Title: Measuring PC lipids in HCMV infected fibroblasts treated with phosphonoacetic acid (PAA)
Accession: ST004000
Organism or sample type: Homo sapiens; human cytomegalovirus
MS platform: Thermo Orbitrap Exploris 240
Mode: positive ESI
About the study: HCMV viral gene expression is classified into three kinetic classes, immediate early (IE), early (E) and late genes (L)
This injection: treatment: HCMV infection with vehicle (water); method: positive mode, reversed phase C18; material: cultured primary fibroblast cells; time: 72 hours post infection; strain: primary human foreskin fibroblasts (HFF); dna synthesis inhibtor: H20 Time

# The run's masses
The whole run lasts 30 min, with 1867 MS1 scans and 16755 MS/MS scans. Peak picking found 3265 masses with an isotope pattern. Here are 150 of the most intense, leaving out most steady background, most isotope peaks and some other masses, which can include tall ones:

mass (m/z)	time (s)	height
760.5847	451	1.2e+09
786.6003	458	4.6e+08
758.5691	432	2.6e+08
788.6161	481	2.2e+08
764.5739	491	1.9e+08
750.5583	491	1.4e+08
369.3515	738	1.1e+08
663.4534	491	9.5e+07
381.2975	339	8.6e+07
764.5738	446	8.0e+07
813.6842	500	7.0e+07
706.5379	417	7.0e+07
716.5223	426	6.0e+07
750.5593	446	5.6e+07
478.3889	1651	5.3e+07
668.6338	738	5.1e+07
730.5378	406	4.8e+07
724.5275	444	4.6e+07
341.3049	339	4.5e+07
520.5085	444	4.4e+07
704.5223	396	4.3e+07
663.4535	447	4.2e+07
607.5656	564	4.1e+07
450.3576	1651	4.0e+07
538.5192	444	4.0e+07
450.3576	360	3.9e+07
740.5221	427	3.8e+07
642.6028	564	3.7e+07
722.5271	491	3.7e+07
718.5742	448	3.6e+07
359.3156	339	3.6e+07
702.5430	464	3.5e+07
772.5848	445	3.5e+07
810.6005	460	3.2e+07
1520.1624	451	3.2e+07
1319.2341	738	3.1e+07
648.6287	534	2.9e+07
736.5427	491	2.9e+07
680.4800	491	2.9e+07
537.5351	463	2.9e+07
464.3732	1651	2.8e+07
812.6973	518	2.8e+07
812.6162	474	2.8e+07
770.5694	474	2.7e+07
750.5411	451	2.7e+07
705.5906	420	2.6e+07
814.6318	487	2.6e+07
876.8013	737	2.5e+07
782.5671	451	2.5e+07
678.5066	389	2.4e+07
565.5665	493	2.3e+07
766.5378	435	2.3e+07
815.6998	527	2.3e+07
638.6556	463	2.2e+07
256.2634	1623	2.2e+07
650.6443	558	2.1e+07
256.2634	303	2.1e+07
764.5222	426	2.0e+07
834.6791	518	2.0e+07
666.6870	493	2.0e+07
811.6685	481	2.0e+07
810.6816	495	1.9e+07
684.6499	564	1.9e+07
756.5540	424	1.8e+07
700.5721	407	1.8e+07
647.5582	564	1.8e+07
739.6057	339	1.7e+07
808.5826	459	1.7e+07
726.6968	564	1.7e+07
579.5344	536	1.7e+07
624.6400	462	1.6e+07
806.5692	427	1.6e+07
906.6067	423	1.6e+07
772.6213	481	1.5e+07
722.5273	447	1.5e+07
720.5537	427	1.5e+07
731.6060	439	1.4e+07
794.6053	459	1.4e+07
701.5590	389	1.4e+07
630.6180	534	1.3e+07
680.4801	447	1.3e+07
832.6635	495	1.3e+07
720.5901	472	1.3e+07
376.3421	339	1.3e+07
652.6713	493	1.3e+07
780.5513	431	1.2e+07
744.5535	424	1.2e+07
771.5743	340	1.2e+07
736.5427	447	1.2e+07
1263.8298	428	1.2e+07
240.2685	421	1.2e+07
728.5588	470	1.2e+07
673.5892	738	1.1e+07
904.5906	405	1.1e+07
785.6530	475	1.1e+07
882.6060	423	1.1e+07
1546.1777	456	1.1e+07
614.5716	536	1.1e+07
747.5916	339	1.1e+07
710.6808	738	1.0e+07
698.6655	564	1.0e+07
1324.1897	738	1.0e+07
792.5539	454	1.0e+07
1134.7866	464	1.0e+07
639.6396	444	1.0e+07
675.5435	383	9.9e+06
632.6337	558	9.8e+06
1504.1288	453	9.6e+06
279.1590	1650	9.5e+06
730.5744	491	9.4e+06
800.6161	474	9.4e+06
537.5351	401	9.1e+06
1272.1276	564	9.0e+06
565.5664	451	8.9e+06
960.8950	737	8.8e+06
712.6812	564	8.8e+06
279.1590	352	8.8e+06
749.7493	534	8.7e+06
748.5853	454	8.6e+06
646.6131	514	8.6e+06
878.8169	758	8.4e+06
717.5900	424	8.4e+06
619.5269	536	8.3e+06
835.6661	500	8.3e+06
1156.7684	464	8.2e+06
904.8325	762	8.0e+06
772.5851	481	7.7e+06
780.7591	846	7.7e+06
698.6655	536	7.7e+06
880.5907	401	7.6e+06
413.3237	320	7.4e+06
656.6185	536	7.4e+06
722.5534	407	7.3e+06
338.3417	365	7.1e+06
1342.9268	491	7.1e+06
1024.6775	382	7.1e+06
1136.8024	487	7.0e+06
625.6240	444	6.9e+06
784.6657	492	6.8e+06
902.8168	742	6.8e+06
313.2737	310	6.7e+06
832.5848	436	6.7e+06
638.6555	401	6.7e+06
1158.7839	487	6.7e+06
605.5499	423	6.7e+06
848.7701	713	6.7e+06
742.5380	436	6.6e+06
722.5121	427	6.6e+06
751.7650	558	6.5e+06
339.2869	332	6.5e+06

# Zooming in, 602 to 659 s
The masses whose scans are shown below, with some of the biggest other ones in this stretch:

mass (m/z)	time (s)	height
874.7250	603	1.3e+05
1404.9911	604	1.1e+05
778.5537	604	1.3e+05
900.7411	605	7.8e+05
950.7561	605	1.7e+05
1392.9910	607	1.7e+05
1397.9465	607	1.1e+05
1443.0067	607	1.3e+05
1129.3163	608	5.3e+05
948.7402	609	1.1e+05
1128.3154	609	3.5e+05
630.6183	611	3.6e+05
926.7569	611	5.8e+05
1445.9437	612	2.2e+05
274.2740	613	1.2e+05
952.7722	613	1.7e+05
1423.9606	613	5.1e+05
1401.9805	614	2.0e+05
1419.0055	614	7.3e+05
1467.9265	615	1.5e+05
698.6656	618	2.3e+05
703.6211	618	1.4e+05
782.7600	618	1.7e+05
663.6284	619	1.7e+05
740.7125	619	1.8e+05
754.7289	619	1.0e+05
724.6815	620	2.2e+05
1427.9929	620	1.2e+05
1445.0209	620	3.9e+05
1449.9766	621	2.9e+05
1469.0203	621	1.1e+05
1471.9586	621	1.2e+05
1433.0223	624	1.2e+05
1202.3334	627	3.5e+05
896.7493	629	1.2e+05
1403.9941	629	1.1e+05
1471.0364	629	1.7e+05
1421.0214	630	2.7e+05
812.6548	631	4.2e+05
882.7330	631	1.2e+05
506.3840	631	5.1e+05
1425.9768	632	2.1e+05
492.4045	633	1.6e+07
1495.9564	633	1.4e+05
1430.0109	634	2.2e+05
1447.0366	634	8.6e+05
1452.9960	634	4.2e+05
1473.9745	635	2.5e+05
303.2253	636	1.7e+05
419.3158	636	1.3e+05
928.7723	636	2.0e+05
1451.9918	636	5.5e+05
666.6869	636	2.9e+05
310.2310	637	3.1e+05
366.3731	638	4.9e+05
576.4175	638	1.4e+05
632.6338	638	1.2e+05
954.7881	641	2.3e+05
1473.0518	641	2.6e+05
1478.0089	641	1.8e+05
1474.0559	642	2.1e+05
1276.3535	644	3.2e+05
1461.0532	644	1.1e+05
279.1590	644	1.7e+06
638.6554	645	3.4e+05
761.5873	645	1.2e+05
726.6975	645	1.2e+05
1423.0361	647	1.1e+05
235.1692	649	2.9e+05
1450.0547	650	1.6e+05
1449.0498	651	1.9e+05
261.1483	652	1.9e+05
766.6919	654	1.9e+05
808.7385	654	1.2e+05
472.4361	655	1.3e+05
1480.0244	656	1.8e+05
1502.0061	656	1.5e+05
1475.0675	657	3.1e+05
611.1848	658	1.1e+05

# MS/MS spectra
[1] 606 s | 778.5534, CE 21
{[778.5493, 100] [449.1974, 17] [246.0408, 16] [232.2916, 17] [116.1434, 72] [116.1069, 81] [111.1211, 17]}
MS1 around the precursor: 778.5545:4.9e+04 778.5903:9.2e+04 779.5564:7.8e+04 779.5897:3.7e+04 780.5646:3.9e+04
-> Unassigned. The spectrum may be mixed.

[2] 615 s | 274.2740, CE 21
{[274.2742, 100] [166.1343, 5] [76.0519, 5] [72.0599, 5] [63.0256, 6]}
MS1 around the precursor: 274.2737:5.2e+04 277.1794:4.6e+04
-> Tentative composition C16H36NO2+.

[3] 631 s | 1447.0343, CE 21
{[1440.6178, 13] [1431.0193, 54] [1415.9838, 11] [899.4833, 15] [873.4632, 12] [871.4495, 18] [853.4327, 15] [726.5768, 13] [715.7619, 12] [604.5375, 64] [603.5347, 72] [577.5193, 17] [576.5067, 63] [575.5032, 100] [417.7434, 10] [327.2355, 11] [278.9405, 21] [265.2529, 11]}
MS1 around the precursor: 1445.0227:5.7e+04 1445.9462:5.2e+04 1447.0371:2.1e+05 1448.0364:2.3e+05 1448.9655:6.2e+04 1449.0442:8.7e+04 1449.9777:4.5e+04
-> Tentative composition C79H150NO17P2+. Much of the strong signal is not assigned to this ion.

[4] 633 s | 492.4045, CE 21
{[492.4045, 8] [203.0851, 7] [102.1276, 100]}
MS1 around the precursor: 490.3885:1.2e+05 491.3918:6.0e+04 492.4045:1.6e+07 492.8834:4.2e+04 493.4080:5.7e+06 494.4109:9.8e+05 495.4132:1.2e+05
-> Tentative composition C30H54NO4+. This scan alone may not settle the call. Estimated probability 0.80.

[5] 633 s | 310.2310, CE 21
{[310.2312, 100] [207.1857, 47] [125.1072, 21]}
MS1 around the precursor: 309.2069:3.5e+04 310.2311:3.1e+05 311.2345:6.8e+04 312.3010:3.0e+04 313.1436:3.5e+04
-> [M+H]+ of C17H31N3S; best candidate, uncertain: N,N'-dicyclohexylthiomorpholine-4-carboximidamide, C1CCC(N=C(NC2CCCCC2)N2CCSCC2)CC1. This scan alone may not settle the call. Estimated probability 0.52.
Possible structures for C17H31N3S [M+H]+ (probability): N,N'-dicyclohexylthiomorpholine-4-carboximidamide, C1CCC(N=C(NC2CCCCC2)N2CCSCC2)CC1: 52%; other: 48%
Peak assignments: 125.1072 C7H13N2+; 207.1857 C13H23N2+; 310.2312 C17H32N3S+ precursor

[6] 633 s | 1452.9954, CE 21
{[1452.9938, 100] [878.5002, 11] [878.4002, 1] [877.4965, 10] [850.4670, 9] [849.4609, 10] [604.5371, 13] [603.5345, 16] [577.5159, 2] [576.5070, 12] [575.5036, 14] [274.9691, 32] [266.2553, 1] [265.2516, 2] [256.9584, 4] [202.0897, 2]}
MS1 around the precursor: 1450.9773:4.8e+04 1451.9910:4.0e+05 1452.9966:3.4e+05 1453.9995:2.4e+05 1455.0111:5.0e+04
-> Tentative composition C79H146NaO17P2+. What was isolated is the M+1 isotope of that ion.

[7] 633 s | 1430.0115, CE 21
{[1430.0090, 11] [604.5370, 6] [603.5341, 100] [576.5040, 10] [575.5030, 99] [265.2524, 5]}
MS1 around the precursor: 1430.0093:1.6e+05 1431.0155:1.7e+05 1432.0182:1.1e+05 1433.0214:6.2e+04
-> Comes out with scan 3, and together they fit one molecule, C79H146O17P2, as [M+NH4]+ there and [M+H]+ here. The ion is then C79H147O17P2+.

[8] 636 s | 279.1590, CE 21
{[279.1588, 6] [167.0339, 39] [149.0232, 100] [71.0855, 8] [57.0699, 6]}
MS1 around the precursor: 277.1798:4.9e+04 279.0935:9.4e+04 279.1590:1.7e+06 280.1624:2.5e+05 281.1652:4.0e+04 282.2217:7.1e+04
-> [M+H]+ of C16H22O4; best candidate, uncertain: MEHP, CCCCC(CC)COC(=O)c1ccccc1C(=O)O. Estimated probability 0.67. Class: Benzene and substituted derivatives.
Possible structures for C16H22O4 [M+H]+ (probability): MEHP, CCCCC(CC)COC(=O)c1ccccc1C(=O)O: 67%; Octyl hydrogen phthalate, CCCCCCCCOC(=O)c1ccccc1C(=O)O: 4%; other: 29%
Peak assignments: 57.0699 C4H9+; 71.0855 C5H11+; 149.0232 C8H5O3+; 167.0339 C8H7O4+; 279.1588 C16H23O4+ precursor

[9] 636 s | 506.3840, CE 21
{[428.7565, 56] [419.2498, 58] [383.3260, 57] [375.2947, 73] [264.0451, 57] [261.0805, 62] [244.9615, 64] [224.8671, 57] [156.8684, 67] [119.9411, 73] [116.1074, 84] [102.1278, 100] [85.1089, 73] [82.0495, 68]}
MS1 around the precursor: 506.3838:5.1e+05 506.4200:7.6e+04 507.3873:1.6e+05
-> Tentative composition C30H52NO5+. Much of the strong signal is not assigned to this ion.

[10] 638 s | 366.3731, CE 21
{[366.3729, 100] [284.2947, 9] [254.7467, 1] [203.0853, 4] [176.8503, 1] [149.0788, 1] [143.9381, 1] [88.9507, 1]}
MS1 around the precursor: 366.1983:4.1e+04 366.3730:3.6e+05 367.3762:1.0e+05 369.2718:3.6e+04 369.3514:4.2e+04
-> Tentative composition C24H48NO+. Estimated probability 0.74.
Peak assignments: 284.2947 C18H38NO+; 366.3729 C24H48NO+ precursor

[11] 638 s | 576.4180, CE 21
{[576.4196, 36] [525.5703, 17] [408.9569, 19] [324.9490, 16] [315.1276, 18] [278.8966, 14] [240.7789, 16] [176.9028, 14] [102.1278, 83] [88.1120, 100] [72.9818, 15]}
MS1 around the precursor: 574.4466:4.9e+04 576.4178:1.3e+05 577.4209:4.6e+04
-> Unknown.

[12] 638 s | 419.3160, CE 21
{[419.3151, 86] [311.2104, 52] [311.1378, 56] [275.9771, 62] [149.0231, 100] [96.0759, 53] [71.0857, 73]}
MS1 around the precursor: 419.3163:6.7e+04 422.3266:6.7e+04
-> Tentative composition C26H43O4+.

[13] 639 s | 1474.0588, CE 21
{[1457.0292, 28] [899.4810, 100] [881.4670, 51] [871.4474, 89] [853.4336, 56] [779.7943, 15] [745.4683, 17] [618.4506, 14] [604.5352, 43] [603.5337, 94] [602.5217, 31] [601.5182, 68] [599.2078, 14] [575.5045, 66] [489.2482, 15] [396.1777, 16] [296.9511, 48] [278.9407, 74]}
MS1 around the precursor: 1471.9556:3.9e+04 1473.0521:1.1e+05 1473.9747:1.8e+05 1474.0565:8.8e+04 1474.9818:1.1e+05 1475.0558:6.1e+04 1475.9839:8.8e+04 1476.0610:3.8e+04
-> Tentative composition C81H152NO17P2+. What was isolated is the M+1 isotope of that ion. The spectrum may be mixed.

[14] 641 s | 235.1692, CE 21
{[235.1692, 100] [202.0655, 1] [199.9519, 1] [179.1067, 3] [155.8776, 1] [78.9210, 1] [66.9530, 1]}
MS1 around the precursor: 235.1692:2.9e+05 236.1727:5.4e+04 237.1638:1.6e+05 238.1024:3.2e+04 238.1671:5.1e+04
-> Tentative composition C15H23O2+.

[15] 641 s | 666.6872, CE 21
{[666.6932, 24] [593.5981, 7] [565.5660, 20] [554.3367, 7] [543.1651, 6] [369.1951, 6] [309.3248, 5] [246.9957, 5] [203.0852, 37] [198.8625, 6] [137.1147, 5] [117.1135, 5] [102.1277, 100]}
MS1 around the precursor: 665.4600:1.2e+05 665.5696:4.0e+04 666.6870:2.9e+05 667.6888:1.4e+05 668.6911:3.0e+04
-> Ranked ion formulas (unconfirmed): C42H88N3O2+, score 0.52. Assuming C42H88N3O2+: assigned product ions: 593.5981 C38H77N2O2+, 565.5660 C36H73N2O2+, 102.1277 C6H16N+.

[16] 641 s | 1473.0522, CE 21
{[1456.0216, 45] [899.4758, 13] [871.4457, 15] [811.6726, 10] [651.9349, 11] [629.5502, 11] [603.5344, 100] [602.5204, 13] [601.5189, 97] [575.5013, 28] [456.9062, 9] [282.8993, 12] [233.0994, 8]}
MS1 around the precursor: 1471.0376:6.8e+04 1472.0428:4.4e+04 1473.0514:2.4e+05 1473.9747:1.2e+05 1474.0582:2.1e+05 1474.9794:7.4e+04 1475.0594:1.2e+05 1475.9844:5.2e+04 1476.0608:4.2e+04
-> Tentative composition C81H152NO17P2+. Much of the strong signal is not assigned to this ion.

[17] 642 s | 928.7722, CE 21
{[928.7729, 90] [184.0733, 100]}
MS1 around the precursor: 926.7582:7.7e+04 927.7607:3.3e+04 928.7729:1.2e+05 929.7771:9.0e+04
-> Probably PC 46:1, C54H106NO8P, as [M+H]+. Estimated probability 0.81.
Peak assignments: 184.0733 C5H15NO4P+; 928.7729 C54H107NO8P+ precursor

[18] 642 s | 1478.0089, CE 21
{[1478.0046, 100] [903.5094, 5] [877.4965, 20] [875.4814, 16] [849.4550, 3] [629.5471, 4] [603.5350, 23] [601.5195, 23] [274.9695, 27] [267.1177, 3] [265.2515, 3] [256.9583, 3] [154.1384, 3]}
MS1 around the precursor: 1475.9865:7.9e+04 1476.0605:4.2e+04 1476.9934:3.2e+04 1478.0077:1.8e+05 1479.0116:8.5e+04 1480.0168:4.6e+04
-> Tentative composition C81H148NaO17P2+.

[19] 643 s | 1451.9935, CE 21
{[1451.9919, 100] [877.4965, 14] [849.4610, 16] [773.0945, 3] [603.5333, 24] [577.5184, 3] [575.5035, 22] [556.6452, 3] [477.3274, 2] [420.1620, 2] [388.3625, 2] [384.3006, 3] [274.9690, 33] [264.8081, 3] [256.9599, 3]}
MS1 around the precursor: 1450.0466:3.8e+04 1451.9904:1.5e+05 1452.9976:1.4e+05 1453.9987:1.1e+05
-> Elutes with scan 3, and the two masses fit one molecule, C79H146O17P2, as [M+NH4]+ there and [M+Na]+ here. So this ion is probably C79H146NaO17P2+.

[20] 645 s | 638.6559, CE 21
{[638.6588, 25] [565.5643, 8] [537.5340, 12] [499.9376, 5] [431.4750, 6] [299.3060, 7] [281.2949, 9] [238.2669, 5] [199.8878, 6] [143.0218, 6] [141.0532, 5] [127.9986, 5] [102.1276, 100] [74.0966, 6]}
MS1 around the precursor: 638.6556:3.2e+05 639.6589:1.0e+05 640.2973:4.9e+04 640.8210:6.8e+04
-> Ranked ion formulas (unconfirmed): C40H84N3O2+, score 0.46.

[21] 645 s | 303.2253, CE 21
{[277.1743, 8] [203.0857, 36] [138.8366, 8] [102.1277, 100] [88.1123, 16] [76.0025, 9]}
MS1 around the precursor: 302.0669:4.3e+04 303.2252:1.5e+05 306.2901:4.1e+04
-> No confident match or formula.

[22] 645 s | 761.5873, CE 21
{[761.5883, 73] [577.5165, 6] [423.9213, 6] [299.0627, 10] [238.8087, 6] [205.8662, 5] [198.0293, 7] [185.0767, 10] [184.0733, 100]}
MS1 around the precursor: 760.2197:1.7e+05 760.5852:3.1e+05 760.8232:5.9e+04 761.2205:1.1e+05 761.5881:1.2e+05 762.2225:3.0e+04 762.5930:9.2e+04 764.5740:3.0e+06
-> [M+H]+ of PC 34:1, C42H82NO8P. What was isolated is the M+1 isotope of that ion. Estimated probability 0.90. The spectrum may be mixed.

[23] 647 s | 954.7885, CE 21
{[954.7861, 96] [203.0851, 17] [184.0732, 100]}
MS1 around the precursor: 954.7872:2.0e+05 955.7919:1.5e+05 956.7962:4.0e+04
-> Tentative composition C56H109NO8P+. Estimated probability 0.81. Class: Glycerophospholipids.
Peak assignments: 184.0732 C5H15NO4P+; 203.0851 C16H11+; 954.7861 C56H109NO8P+ precursor

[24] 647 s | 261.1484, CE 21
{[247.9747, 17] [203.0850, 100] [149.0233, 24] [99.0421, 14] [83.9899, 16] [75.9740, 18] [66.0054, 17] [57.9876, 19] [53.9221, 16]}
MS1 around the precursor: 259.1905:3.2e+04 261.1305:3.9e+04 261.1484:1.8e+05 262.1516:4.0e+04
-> Tentative composition C16H21O3+. This scan alone may not settle the call. Much of the strong signal is not assigned to this ion.

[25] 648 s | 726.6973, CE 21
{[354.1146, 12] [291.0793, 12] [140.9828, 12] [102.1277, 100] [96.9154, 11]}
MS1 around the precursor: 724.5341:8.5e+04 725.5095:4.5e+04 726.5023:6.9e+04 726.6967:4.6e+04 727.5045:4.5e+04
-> Tentative composition C45H92NO5+. Estimated probability 0.52. The spectrum may be mixed.
Peak assignments: 102.1277 C6H16N+

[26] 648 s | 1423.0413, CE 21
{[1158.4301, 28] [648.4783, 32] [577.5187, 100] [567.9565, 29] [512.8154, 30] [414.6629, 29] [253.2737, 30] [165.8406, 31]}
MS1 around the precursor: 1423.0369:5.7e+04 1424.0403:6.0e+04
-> Tentative composition C77H150NO17P2+. This scan alone may not settle the call. Much of the strong signal is not assigned to this ion.

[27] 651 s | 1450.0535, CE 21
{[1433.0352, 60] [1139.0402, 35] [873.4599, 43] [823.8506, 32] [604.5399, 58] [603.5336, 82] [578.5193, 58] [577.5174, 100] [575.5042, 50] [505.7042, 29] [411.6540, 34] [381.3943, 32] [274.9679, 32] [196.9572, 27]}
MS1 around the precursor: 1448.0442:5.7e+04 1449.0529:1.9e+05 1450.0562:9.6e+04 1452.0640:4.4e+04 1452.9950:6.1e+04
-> Tentative composition C79H152NO17P2+. What was isolated is the M+1 isotope of that ion.

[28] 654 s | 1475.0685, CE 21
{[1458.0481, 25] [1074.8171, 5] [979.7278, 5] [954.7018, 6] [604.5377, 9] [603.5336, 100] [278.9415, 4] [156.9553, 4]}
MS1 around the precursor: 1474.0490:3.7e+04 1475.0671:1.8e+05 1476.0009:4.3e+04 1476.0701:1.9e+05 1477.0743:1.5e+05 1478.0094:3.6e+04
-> Ion formula C81H154NO17P2+; adduct and structure open. Much of the strong signal is not assigned to this ion.

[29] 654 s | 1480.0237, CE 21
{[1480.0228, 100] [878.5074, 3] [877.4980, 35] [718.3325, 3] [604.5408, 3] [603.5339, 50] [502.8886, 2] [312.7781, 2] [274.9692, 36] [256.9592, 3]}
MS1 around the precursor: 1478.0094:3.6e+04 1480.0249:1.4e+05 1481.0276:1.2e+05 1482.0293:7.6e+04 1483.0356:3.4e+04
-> Comes out with scan 28, and together they fit one molecule, C81H150O17P2, as [M+NH4]+ there and [M+Na]+ here. The ion is then C81H150NaO17P2+.

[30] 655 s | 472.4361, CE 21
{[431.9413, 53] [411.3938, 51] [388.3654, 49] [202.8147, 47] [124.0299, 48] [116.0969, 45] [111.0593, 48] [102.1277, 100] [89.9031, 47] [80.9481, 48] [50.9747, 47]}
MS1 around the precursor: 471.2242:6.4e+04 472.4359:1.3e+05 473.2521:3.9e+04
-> Tentative composition C28H58NO4+. This scan alone may not settle the call. Much of the strong signal is not assigned to this ion.

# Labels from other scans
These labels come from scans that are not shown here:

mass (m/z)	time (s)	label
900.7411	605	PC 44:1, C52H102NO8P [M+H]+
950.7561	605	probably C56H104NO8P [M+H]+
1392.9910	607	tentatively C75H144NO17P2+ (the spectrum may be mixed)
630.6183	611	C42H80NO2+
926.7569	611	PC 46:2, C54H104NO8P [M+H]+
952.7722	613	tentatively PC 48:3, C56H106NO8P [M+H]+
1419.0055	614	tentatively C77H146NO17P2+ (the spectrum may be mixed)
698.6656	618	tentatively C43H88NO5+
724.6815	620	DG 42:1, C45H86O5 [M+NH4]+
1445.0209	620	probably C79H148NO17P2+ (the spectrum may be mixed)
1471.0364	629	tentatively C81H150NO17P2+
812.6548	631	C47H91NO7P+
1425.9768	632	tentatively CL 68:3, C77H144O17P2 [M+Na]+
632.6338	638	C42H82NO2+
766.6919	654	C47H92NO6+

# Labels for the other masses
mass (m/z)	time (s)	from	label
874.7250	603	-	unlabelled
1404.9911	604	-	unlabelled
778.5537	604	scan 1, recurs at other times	unlabelled (perhaps background, or a peak's tail)
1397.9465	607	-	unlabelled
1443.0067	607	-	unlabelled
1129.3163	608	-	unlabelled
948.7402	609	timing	probably [M+Na]+ of the molecule that gives 926.7569 (PC 46:2)
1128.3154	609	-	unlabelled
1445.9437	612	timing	probably [M+2Na-H]+ of the molecule that gives 1419.0055 (tentatively C77H142O17P2)
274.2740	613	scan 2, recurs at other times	tentatively C16H36NO2+ (perhaps background, or a peak's tail)
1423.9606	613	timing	probably [M+Na]+ of the molecule that gives 1419.0055 (tentatively C77H142O17P2)
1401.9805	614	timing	probably [M+H]+ of the molecule that gives 1419.0055 (tentatively C77H142O17P2)
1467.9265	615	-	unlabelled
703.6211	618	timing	probably [M+Na]+ of the molecule that gives 698.6656 (tentatively C43H84O5)
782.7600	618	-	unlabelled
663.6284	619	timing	probably [M+H-H2O]+ of the molecule that gives 698.6656 (tentatively C43H84O5)
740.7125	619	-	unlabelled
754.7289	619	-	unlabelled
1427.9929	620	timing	probably [M+H]+ of the molecule that gives 1445.0209 (C79H144O17P2)
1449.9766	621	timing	probably [M+Na]+ of the molecule that gives 1445.0209 (C79H144O17P2)
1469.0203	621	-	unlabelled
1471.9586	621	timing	probably [M+2Na-H]+ of the molecule that gives 1445.0209 (C79H144O17P2)
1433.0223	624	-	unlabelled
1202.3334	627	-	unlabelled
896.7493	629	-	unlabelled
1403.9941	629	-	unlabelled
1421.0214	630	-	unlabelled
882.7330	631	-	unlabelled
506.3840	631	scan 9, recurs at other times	tentatively C30H52NO5+ (the spectrum may be mixed) (perhaps background, or a peak's tail)
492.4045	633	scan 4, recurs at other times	tentatively C30H54NO4+ (perhaps background, or a peak's tail)
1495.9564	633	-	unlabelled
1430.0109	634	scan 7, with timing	probably [M+H]+ of the molecule that gives 1451.9918 (C79H146O17P2)
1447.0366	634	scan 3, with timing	probably [M+NH4]+ of the molecule that gives 1451.9918 (C79H146O17P2)
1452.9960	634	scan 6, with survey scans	probably an isotope peak of 1451.9918
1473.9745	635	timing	probably [M+2Na-H]+ of the molecule that gives 1451.9918 (C79H146O17P2)
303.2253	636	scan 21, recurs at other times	unlabelled (perhaps background, or a peak's tail)
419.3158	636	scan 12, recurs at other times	tentatively C26H43O4+ (perhaps background, or a peak's tail)
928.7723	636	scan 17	likely PC 46:1, C54H106NO8P [M+H]+
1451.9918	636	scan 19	probably C79H146O17P2 [M+Na]+
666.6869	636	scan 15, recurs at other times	unlabelled (perhaps background, or a peak's tail)
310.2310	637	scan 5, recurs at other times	tentatively N,N'-dicyclohexylthiomorpholine-4-carboximidamide, C17H31N3S [M+H]+ (perhaps background, or a peak's tail)
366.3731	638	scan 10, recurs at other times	tentatively C24H48NO+ (perhaps background, or a peak's tail)
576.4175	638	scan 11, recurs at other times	unlabelled (perhaps background, or a peak's tail)
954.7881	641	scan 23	tentatively C56H109NO8P+
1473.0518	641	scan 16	tentatively C81H152NO17P2+ (the spectrum may be mixed)
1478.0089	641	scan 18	tentatively C81H148NaO17P2+
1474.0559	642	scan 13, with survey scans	probably an isotope peak of 1473.0518
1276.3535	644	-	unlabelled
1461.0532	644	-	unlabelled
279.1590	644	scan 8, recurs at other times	tentatively MEHP, C16H22O4 [M+H]+, usually a lab contaminant (perhaps background, or a peak's tail)
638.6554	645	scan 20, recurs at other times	unlabelled (perhaps background, or a peak's tail)
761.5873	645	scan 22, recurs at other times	perhaps an isotope peak of C42H83NO8P+ (perhaps background, or a peak's tail)
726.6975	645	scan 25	tentatively C45H92NO5+ (the spectrum may be mixed)
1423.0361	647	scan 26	tentatively C77H150NO17P2+ (the spectrum may be mixed)
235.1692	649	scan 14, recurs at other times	tentatively C15H23O2+ (perhaps background, or a peak's tail)
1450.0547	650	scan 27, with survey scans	probably an isotope peak of 1449.0498
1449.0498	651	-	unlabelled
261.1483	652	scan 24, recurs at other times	tentatively C16H21O3+ (the spectrum may be mixed) (perhaps background, or a peak's tail)
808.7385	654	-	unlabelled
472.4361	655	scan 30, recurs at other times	tentatively C28H58NO4+ (the spectrum may be mixed) (perhaps background, or a peak's tail)
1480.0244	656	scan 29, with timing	probably [M+Na]+ of the molecule that gives 1475.0675 (C81H150O17P2)
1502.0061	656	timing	probably [M+2Na-H]+ of the molecule that gives 1475.0675 (C81H150O17P2)
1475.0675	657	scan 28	probably C81H154NO17P2+ (the spectrum may be mixed), which with 1480.0244 and 1502.0061 fits [M+NH4]+ of C81H150O17P2
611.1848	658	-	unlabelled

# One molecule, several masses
- At 611 s, 2 masses probably come from one molecule, PC 46:2 (C54H104NO8P): 926.7569 [M+H]+ and 948.7402 [M+Na]+.
- At 614 s, 4 masses probably come from one molecule, C77H142O17P2: 1419.0055 [M+NH4]+, 1401.9805 [M+H]+, 1423.9606 [M+Na]+ and 1445.9437 [M+2Na-H]+.
- At 618 s, 3 masses probably come from one molecule, C43H84O5: 698.6656 [M+NH4]+, 703.6211 [M+Na]+ and 663.6284 [M+H-H2O]+.
- At 620 s, 4 masses probably come from one molecule, C79H144O17P2: 1445.0209 [M+NH4]+, 1427.9929 [M+H]+, 1449.9766 [M+Na]+ and 1471.9586 [M+2Na-H]+.
- At 636 s, 4 masses probably come from one molecule, C79H146O17P2: 1451.9918 [M+Na]+, 1430.0109 [M+H]+, 1447.0366 [M+NH4]+ and 1473.9745 [M+2Na-H]+.
- At 657 s, 3 masses probably come from one molecule, C81H150O17P2: 1475.0675 [M+NH4]+, 1480.0244 [M+Na]+ and 1502.0061 [M+2Na-H]+.